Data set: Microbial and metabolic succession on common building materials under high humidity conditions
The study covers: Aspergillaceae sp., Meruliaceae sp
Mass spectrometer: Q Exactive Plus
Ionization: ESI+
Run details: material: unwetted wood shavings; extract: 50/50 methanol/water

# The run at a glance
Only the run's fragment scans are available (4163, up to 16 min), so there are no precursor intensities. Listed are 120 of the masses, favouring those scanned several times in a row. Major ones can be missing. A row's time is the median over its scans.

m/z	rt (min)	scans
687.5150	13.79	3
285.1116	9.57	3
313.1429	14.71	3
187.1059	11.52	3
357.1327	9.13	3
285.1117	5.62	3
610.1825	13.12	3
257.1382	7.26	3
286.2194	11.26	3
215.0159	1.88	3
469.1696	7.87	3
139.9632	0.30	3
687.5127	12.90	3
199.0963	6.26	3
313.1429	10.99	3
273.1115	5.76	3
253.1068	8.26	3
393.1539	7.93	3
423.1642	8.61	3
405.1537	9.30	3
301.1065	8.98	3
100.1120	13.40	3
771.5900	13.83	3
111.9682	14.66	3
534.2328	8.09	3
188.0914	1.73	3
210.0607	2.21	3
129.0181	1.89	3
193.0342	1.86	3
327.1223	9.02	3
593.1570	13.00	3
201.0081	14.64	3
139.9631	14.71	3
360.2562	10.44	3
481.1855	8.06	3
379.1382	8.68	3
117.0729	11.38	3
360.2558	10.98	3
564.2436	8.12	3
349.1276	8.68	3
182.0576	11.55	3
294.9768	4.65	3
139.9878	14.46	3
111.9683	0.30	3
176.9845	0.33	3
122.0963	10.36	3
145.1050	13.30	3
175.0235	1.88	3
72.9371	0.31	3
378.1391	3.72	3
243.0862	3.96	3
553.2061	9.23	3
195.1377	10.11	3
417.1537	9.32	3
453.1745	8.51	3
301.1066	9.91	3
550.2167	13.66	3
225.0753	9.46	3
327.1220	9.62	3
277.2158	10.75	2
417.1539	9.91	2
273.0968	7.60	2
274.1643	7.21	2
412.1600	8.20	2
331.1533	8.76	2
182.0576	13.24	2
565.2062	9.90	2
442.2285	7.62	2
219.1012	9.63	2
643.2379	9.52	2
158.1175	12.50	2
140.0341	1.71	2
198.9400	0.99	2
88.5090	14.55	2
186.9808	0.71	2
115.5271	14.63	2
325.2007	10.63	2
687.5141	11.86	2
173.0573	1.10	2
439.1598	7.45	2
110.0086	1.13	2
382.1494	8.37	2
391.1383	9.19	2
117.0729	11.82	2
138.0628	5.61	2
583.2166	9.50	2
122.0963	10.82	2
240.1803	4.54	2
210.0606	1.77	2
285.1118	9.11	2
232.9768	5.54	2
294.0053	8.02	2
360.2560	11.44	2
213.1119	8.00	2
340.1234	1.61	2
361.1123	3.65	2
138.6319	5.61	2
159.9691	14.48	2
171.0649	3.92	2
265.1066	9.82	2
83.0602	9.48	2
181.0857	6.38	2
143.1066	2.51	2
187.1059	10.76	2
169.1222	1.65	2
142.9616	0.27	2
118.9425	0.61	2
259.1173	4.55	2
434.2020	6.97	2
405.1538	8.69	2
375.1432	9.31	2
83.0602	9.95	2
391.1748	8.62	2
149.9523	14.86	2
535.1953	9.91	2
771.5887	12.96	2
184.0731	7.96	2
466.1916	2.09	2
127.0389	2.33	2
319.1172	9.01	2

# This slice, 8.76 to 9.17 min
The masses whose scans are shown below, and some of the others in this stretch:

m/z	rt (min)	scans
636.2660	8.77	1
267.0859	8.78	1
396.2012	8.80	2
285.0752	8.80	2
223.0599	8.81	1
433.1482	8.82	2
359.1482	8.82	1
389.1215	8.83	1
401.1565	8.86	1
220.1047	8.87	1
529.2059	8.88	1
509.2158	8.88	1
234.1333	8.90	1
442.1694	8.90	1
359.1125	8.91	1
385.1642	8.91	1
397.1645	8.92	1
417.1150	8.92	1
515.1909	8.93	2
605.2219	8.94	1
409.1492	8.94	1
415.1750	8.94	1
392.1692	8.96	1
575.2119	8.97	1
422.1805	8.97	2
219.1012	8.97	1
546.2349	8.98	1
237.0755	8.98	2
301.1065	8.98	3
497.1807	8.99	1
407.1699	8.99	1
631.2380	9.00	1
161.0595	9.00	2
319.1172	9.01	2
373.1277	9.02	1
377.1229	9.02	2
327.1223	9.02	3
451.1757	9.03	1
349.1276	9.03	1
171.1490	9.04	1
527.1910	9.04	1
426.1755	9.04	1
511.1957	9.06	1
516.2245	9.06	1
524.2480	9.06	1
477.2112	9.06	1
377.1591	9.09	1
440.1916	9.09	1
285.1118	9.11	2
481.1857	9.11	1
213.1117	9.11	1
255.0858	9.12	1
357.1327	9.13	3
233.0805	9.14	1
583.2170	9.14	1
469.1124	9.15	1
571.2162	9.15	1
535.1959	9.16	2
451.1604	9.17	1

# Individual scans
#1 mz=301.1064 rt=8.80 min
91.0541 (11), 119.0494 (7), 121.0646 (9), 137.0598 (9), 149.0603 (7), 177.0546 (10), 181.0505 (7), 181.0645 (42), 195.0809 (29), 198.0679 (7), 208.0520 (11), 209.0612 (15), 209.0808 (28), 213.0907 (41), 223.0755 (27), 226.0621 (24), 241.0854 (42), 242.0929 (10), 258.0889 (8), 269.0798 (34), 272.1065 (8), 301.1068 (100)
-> Fragment formulas: 269.0798 C16H13O4+, 241.0854 C15H13O3+, 213.0907 C14H13O2+, 181.0645 C13H9O+. Likely formula C17H16O5 ([M+H]+, ion C17H17O5+).

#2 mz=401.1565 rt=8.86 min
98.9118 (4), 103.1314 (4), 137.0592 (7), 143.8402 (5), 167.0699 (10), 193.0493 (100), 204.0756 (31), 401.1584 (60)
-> Likely formula C20H26O7 ([M+Na]+, ion C20H26NaO7+). This scan alone may not settle the call.
Possible structures for C20H26O7 [M+Na]+ (probability): 39% 4,7,9,9'-Tetrahydroxy-3,3'-dimethoxy-8-O-4'-neolignan, COc1cc(C(O)C(CO)Oc2ccc(CCCO)cc2OC)ccc1O; 61% other

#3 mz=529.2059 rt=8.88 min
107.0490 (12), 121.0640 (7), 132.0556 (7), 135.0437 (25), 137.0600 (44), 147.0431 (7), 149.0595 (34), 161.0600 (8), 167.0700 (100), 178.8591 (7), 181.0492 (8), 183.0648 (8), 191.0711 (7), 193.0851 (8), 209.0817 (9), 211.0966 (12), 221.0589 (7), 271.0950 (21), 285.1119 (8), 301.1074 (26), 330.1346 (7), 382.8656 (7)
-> Fragment formulas: 167.0700 C9H11O3+, 137.0600 C8H9O2+. Composition C28H33O10+; not identified further.

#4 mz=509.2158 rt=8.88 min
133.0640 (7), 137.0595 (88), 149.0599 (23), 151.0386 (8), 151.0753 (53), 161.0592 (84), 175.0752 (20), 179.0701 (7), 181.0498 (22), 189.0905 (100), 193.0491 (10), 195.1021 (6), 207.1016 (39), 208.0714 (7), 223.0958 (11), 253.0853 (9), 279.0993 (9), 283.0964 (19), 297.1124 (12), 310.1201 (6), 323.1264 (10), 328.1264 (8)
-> Fragment formulas: 189.0905 C12H13O2+, 137.0595 C8H9O2+. Composition C29H33O8+; not identified further.

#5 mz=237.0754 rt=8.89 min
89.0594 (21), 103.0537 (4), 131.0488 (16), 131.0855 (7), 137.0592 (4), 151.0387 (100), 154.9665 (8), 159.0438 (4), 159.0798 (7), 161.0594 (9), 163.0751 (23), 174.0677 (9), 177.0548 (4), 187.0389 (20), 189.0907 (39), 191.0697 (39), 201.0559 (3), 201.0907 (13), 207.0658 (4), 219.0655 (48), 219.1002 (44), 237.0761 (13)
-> Assigned ions: 219.0655 C12H11O4+, 191.0697 C11H11O3+, 151.0387 C8H7O3+. Likely formula C12H12O5 ([M+H]+, ion C12H13O5+).

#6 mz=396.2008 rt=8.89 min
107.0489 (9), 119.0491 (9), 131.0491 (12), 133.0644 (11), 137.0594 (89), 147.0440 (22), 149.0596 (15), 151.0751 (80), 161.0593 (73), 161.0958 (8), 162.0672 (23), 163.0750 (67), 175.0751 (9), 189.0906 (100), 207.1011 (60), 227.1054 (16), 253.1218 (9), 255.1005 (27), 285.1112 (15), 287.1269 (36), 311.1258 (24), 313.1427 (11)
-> Comes out with scan 2, and together they fit one molecule, C20H26O7, as [M+Na]+ there and [M+NH4]+ here. Fragments: 189.0906 C12H13O2+, 151.0751 C9H11O2+, 137.0594 C8H9O2+. Likely 4,7,9,9'-Tetrahydroxy-3,3'-dimethoxy-8-O-4'-neolignan, COc1cc(C(O)C(CO)Oc2ccc(CCCO)cc2OC)ccc1O (C20H26O7, [M+NH4]+).
Possible structures for C20H26O7 [M+NH4]+ (probability): 72% 4,7,9,9'-Tetrahydroxy-3,3'-dimethoxy-8-O-4'-neolignan, COc1cc(C(O)C(CO)Oc2ccc(CCCO)cc2OC)ccc1O; 28% other

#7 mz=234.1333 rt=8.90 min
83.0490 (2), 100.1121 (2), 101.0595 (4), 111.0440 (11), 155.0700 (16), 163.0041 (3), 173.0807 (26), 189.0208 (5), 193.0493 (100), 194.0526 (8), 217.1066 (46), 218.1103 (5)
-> Assigned ions: 217.1066 C10H17O5+, 173.0807 C8H13O4+. Composition C10H20NO5+; not identified further. Some main peaks are unassigned, so the spectrum may be mixed.

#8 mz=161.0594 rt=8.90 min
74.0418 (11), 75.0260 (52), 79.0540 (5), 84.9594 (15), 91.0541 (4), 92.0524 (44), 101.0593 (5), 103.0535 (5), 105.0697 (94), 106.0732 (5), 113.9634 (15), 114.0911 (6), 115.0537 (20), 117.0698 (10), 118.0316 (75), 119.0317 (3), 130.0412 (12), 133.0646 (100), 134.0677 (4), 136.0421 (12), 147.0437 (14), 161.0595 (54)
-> Fragment formulas: 133.0646 C9H9O+, 105.0697 C8H9+. Composition C10H9O2+; not identified further.

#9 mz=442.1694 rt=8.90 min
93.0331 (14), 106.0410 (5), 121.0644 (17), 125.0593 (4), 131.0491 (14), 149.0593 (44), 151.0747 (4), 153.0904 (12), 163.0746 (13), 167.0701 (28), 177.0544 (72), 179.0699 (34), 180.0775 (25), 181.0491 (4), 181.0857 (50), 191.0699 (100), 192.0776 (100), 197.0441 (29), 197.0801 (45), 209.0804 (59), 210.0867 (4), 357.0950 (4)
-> Fragments: 209.0804 C11H13O4+, 191.0699 C11H11O3+, 177.0544 C10H9O3+. Likely formula C20H24O10 ([M+NH4]+, ion C20H28NO10+).
Possible structures for C20H24O10 [M+NH4]+ (probability): 12% COc1cc(C(O)C(CO)Oc2c(OC)cc(C(=O)O)cc2OC)cc(OC)c1O (in silico); 88% other

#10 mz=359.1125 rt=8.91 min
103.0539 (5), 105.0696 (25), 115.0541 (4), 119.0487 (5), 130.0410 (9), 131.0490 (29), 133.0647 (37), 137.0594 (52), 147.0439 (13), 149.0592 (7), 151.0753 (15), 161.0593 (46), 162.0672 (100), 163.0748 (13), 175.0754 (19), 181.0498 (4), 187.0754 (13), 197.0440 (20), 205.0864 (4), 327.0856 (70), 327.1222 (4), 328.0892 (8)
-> Assigned ions: 327.0856 C18H15O6+, 161.0593 C10H9O2+, 137.0594 C8H9O2+, 133.0647 C9H9O+, 131.0490 C9H7O+, 105.0696 C8H9+. Likely formula C19H18O7 ([M+H]+, ion C19H19O7+).
Possible structures for C19H20O8 [M+H-H2O]+ (probability): 18% COC(=O)c1cc(OC)c2c(c1)OC(c1ccc(O)c(OC)c1)C(CO)O2; 82% other

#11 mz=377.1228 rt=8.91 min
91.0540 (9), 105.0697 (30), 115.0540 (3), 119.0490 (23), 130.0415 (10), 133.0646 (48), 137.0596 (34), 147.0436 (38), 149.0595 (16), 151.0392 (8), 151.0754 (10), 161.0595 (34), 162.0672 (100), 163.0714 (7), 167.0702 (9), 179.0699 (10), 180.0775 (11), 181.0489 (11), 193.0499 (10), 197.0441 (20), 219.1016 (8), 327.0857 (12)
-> Assigned product ions: 147.0436 C9H7O2+, 133.0646 C9H9O+. Likely formula C19H20O8 ([M+H]+, ion C19H21O8+).
Possible structures (probability): 14% COC(=O)c1cc(OC)c2c(c1)OC(c1ccc(O)c(OC)c1)C(CO)O2 as [M+H]+; 4% COc1cc(C(O)C(CO)Oc2c(OC)cc(C(=O)O)cc2OC)ccc1O as [M+H-H2O]+; 82% other

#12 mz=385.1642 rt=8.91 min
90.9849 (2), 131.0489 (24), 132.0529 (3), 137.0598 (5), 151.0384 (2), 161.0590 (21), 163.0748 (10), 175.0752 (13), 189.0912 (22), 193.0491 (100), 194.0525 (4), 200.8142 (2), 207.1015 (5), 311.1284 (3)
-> Composition C22H25O6+; not identified further. This scan alone may not settle the call.

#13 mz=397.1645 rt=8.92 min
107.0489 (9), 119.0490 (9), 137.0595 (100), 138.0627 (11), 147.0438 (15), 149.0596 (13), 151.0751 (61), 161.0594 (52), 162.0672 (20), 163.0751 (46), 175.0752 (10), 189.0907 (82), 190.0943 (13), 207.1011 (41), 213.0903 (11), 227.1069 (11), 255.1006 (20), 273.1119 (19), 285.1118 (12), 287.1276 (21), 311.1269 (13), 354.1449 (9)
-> Ion formula probably C23H25O6+. This scan alone may not settle the call.

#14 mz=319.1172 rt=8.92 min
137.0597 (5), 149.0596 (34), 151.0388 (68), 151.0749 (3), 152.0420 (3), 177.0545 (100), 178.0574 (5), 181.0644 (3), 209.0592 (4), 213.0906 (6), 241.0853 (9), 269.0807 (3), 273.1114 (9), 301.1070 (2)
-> Peaks explained: 177.0545 C10H9O3+, 151.0388 C8H7O3+, 149.0596 C9H9O2+. Likely formula C17H18O6 ([M+H]+, ion C17H19O6+).
Possible structures for C17H18O6 [M+H]+ (probability): 41% COc1cc(C(=O)C(CO)c2ccc(O)c(OC)c2)ccc1O; 18% Erone, COc1cc(C(=O)C(CO)Oc2ccccc2OC)ccc1O; 7% COc1ccc(C(=O)C(O)Cc2ccc(O)c(OC)c2)c(O)c1; 4% COc1ccc(O)c(C(=O)C(CO)c2ccc(OC)c(O)c2)c1; 30% other

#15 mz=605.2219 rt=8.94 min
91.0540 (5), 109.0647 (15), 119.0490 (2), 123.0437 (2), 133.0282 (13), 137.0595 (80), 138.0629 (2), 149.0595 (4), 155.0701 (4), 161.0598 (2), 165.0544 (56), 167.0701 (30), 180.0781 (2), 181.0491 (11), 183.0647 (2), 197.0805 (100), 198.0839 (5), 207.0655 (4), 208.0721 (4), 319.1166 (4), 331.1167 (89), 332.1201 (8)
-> Assigned product ions: 331.1167 C18H19O6+, 197.0805 C10H13O4+. Likely formula C30H36O13 ([M+H]+, ion C30H37O13+).

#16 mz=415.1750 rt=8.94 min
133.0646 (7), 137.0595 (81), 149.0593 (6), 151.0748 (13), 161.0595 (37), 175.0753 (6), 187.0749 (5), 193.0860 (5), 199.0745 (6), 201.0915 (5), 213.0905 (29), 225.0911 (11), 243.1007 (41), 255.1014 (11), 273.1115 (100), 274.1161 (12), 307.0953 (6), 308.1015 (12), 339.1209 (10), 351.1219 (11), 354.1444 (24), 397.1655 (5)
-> Fragment formulas: 273.1115 C16H17O4+, 243.1007 C15H15O3+, 161.0595 C10H9O2+, 137.0595 C8H9O2+. Composition C23H27O7+; not identified further.

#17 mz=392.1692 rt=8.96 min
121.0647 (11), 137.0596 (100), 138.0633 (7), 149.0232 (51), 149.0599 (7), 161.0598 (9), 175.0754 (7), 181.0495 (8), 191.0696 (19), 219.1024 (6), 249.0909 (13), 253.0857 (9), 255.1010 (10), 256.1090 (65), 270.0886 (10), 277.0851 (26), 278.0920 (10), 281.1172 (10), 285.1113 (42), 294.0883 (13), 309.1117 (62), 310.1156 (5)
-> Assigned product ions: 309.1117 C19H17O4+, 285.1113 C17H17O4+, 149.0232 C8H5O3+, 137.0596 C8H9O2+. Likely formula C20H22O7 ([M+NH4]+, ion C20H26NO7+).

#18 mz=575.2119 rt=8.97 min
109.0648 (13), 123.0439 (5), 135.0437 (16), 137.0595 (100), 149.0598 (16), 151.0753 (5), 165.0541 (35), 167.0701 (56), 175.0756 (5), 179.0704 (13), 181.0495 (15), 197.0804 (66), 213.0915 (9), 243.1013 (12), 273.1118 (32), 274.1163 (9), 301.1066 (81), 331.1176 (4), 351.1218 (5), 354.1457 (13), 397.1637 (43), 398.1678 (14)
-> Assigned product ions: 301.1066 C17H17O5+, 137.0595 C8H9O2+. Likely formula C29H34O12 ([M+H]+, ion C29H35O12+).

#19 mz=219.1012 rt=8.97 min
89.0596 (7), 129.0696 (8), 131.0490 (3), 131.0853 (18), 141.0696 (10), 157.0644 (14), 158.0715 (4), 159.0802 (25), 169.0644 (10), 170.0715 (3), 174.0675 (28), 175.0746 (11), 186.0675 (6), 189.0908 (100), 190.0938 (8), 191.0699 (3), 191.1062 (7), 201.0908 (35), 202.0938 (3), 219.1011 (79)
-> Peaks explained: 201.0908 C13H13O2+, 189.0908 C12H13O2+, 159.0802 C11H11O+, 131.0853 C10H11+. Composition C13H15O3+; not identified further. Possibly formed in the source.

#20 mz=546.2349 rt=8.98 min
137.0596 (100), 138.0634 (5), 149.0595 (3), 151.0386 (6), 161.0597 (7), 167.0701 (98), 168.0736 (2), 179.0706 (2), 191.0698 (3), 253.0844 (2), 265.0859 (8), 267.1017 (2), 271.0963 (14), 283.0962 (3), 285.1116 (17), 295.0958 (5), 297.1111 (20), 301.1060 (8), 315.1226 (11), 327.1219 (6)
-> Candidate ion formulas, none certain: C28H36NO10+, score 0.17.

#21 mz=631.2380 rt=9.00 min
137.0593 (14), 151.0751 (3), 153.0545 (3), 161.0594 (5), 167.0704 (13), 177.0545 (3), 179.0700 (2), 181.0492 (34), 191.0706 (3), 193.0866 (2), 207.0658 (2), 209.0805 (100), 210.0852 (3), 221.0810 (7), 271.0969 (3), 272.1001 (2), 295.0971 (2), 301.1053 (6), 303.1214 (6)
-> Candidate ion formulas, none certain: C32H39O13+, score 0.76. If right, neutral C32H38O13, [M+H]+. If C32H39O13+: assigned ions: 301.1053 C17H17O5+, 221.0810 C12H13O4+, 209.0805 C11H13O4+, 181.0492 C9H9O4+, 167.0704 C9H11O3+, 137.0593 C8H9O2+.

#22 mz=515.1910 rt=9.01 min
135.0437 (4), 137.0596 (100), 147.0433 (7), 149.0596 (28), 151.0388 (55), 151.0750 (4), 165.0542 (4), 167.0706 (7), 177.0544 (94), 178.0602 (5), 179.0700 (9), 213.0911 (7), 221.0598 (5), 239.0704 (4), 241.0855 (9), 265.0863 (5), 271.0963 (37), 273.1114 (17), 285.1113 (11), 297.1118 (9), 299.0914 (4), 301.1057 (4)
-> Assigned product ions: 177.0544 C10H9O3+, 137.0596 C8H9O2+. Likely formula C27H30O10 ([M+H]+, ion C27H31O10+).
Possible structures for C27H30O10 [M+H]+ (probability): 34% COc1cc(C(CO)C(=O)c2ccc(OC(CO)C(O)c3ccc(O)c(OC)c3)c(OC)c2)ccc1O; 66% other

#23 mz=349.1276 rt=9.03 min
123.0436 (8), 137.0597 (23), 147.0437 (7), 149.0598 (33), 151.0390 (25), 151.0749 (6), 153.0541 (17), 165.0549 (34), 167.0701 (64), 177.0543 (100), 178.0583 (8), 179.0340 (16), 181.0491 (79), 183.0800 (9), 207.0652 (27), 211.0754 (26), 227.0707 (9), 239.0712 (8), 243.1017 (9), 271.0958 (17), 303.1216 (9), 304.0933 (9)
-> Peaks explained: 181.0491 C9H9O4+, 177.0543 C10H9O3+. Composition C18H21O7+; not identified further.

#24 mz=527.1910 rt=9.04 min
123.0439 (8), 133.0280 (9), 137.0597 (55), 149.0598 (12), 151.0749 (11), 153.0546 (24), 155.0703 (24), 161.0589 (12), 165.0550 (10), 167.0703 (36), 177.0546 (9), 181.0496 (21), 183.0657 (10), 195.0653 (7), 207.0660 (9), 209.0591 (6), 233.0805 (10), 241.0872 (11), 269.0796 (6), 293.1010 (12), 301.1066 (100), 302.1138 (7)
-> Ion formula probably C28H31O10+. This ion alone may not settle the call.

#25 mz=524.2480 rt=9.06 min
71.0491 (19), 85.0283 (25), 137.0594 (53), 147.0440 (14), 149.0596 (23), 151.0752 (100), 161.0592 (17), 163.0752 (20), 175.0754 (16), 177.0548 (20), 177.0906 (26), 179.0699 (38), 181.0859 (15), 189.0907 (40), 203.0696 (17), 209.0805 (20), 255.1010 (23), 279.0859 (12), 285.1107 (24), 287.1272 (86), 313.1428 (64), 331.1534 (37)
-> Fragments: 287.1272 C17H19O4+, 151.0752 C9H11O2+. Tentatively COc1ccc(C2Oc3c(OC)cc(CCCO)cc3C2COC2OC(C)C(O)C(O)C2O)cc1O or a related isomer (C26H34O10, [M+NH4]+).

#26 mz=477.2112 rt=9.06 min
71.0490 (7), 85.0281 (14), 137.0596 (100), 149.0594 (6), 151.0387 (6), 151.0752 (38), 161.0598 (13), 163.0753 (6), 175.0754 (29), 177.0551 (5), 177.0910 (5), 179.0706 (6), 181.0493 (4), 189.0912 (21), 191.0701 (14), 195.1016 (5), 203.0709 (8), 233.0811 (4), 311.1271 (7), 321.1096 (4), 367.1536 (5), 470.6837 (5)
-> Fragment formulas: 175.0754 C11H11O2+, 151.0752 C9H11O2+, 137.0596 C8H9O2+. Likely formula C25H32O9 ([M+H]+, ion C25H33O9+).

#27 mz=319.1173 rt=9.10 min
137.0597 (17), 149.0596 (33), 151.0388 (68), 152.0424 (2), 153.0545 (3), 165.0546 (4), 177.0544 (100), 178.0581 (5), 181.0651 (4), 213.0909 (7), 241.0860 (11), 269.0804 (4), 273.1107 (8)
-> Fragments: 177.0544 C10H9O3+, 151.0388 C8H7O3+. Likely formula C17H18O6 ([M+H]+, ion C17H19O6+).
Possible structures for C17H18O6 [M+H]+ (probability): 41% COc1cc(C(=O)C(CO)c2ccc(O)c(OC)c2)ccc1O; 18% Erone, COc1cc(C(=O)C(CO)Oc2ccccc2OC)ccc1O; 7% COc1ccc(C(=O)C(O)Cc2ccc(O)c(OC)c2)c(O)c1; 4% COc1ccc(O)c(C(=O)C(CO)c2ccc(OC)c(O)c2)c1; 30% other

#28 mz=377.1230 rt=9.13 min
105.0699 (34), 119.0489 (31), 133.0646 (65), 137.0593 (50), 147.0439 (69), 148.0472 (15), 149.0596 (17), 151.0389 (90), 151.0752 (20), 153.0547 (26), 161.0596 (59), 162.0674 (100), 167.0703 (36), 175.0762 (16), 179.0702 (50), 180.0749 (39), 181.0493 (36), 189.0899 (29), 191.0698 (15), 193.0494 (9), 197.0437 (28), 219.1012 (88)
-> Fragments: 219.1012 C13H15O3+, 161.0596 C10H9O2+, 151.0389 C8H7O3+, 147.0439 C9H7O2+, 137.0593 C8H9O2+, 133.0646 C9H9O+. Likely formula C19H20O8 ([M+H]+, ion C19H21O8+).
Possible structures (probability): 14% COC(=O)c1cc(OC)c2c(c1)OC(c1ccc(O)c(OC)c1)C(CO)O2 as [M+H]+; 4% COc1cc(C(O)C(CO)Oc2c(OC)cc(C(=O)O)cc2OC)ccc1O as [M+H-H2O]+; 82% other

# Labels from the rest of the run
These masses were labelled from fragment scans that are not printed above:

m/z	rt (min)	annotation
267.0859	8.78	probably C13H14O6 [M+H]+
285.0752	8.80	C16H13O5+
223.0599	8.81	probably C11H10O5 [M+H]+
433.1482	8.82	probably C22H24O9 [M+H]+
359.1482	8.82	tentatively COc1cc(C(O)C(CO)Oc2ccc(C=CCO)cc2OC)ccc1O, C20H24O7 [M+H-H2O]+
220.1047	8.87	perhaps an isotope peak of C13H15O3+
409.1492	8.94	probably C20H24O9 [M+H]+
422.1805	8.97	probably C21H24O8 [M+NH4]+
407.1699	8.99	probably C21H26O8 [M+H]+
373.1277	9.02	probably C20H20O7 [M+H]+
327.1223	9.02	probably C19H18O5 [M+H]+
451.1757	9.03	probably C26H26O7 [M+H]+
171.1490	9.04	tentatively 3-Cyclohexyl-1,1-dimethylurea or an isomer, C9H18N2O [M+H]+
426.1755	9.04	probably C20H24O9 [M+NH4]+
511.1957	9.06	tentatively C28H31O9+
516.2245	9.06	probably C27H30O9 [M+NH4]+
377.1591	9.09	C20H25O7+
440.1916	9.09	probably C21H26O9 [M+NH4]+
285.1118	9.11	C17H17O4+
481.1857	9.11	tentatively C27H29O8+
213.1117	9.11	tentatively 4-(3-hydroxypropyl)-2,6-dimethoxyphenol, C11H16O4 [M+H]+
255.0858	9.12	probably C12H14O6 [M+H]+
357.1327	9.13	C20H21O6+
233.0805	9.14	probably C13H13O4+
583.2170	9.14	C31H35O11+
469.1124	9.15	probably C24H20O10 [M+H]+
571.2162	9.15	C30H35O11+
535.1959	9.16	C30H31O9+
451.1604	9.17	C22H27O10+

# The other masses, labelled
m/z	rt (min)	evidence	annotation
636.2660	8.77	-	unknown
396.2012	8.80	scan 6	likely 4,7,9,9'-Tetrahydroxy-3,3'-dimethoxy-8-O-4'-neolignan, C20H26O7 [M+NH4]+
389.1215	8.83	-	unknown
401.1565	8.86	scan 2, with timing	probably [M+Na]+ of the molecule that gives 396.2012 (C20H26O7)
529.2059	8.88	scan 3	C28H33O10+
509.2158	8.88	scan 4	C29H33O8+
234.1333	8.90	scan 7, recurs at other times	probably C10H20NO5+ (the spectrum may be mixed) (perhaps background, or a peak's tail)
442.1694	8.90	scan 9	probably C20H24O10 [M+NH4]+
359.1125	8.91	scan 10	probably C19H18O7 [M+H]+
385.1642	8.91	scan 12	probably C22H25O6+
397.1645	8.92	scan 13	tentatively C23H25O6+
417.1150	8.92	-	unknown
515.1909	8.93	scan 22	probably C27H30O10 [M+H]+
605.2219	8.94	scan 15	probably C30H36O13 [M+H]+
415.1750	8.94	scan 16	C23H27O7+
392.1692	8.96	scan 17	probably C20H22O7 [M+NH4]+
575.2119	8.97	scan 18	probably C29H34O12 [M+H]+
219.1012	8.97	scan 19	C13H15O3+
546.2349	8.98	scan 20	unknown
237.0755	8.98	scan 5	probably C12H12O5 [M+H]+
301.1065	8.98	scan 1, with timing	probably [M+H-H2O]+ of the molecule that gives 319.1172 (C17H18O6)
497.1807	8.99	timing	probably [M+H-H2O]+ of the molecule that gives 515.1909 (C27H30O10)
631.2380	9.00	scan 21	unknown
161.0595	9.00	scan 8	C10H9O2+
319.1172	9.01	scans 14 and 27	probably C17H18O6 [M+H]+
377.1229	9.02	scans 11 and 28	probably C19H20O8 [M+H]+
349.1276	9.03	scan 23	C18H21O7+
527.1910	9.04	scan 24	tentatively C28H31O10+
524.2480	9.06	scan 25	tentatively COc1ccc(C2Oc3c(OC)cc(CCCO)cc3C2COC2OC(C)C(O)C(O)C2O)cc1O or an isomer, C26H34O10 [M+NH4]+
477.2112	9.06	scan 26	probably C25H32O9 [M+H]+

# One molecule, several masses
- At 8.80 min, 2 masses probably come from one molecule, likely 4,7,9,9'-Tetrahydroxy-3,3'-dimethoxy-8-O-4'-neolignan (C20H26O7): 396.2012 [M+NH4]+ and 401.1565 [M+Na]+.
- At 8.93 min, 2 masses probably come from one molecule, C27H30O10: 515.1909 [M+H]+ and 497.1807 [M+H-H2O]+.
- At 9.01 min, 2 masses probably come from one molecule, C17H18O6: 319.1172 [M+H]+ and 301.1065 [M+H-H2O]+.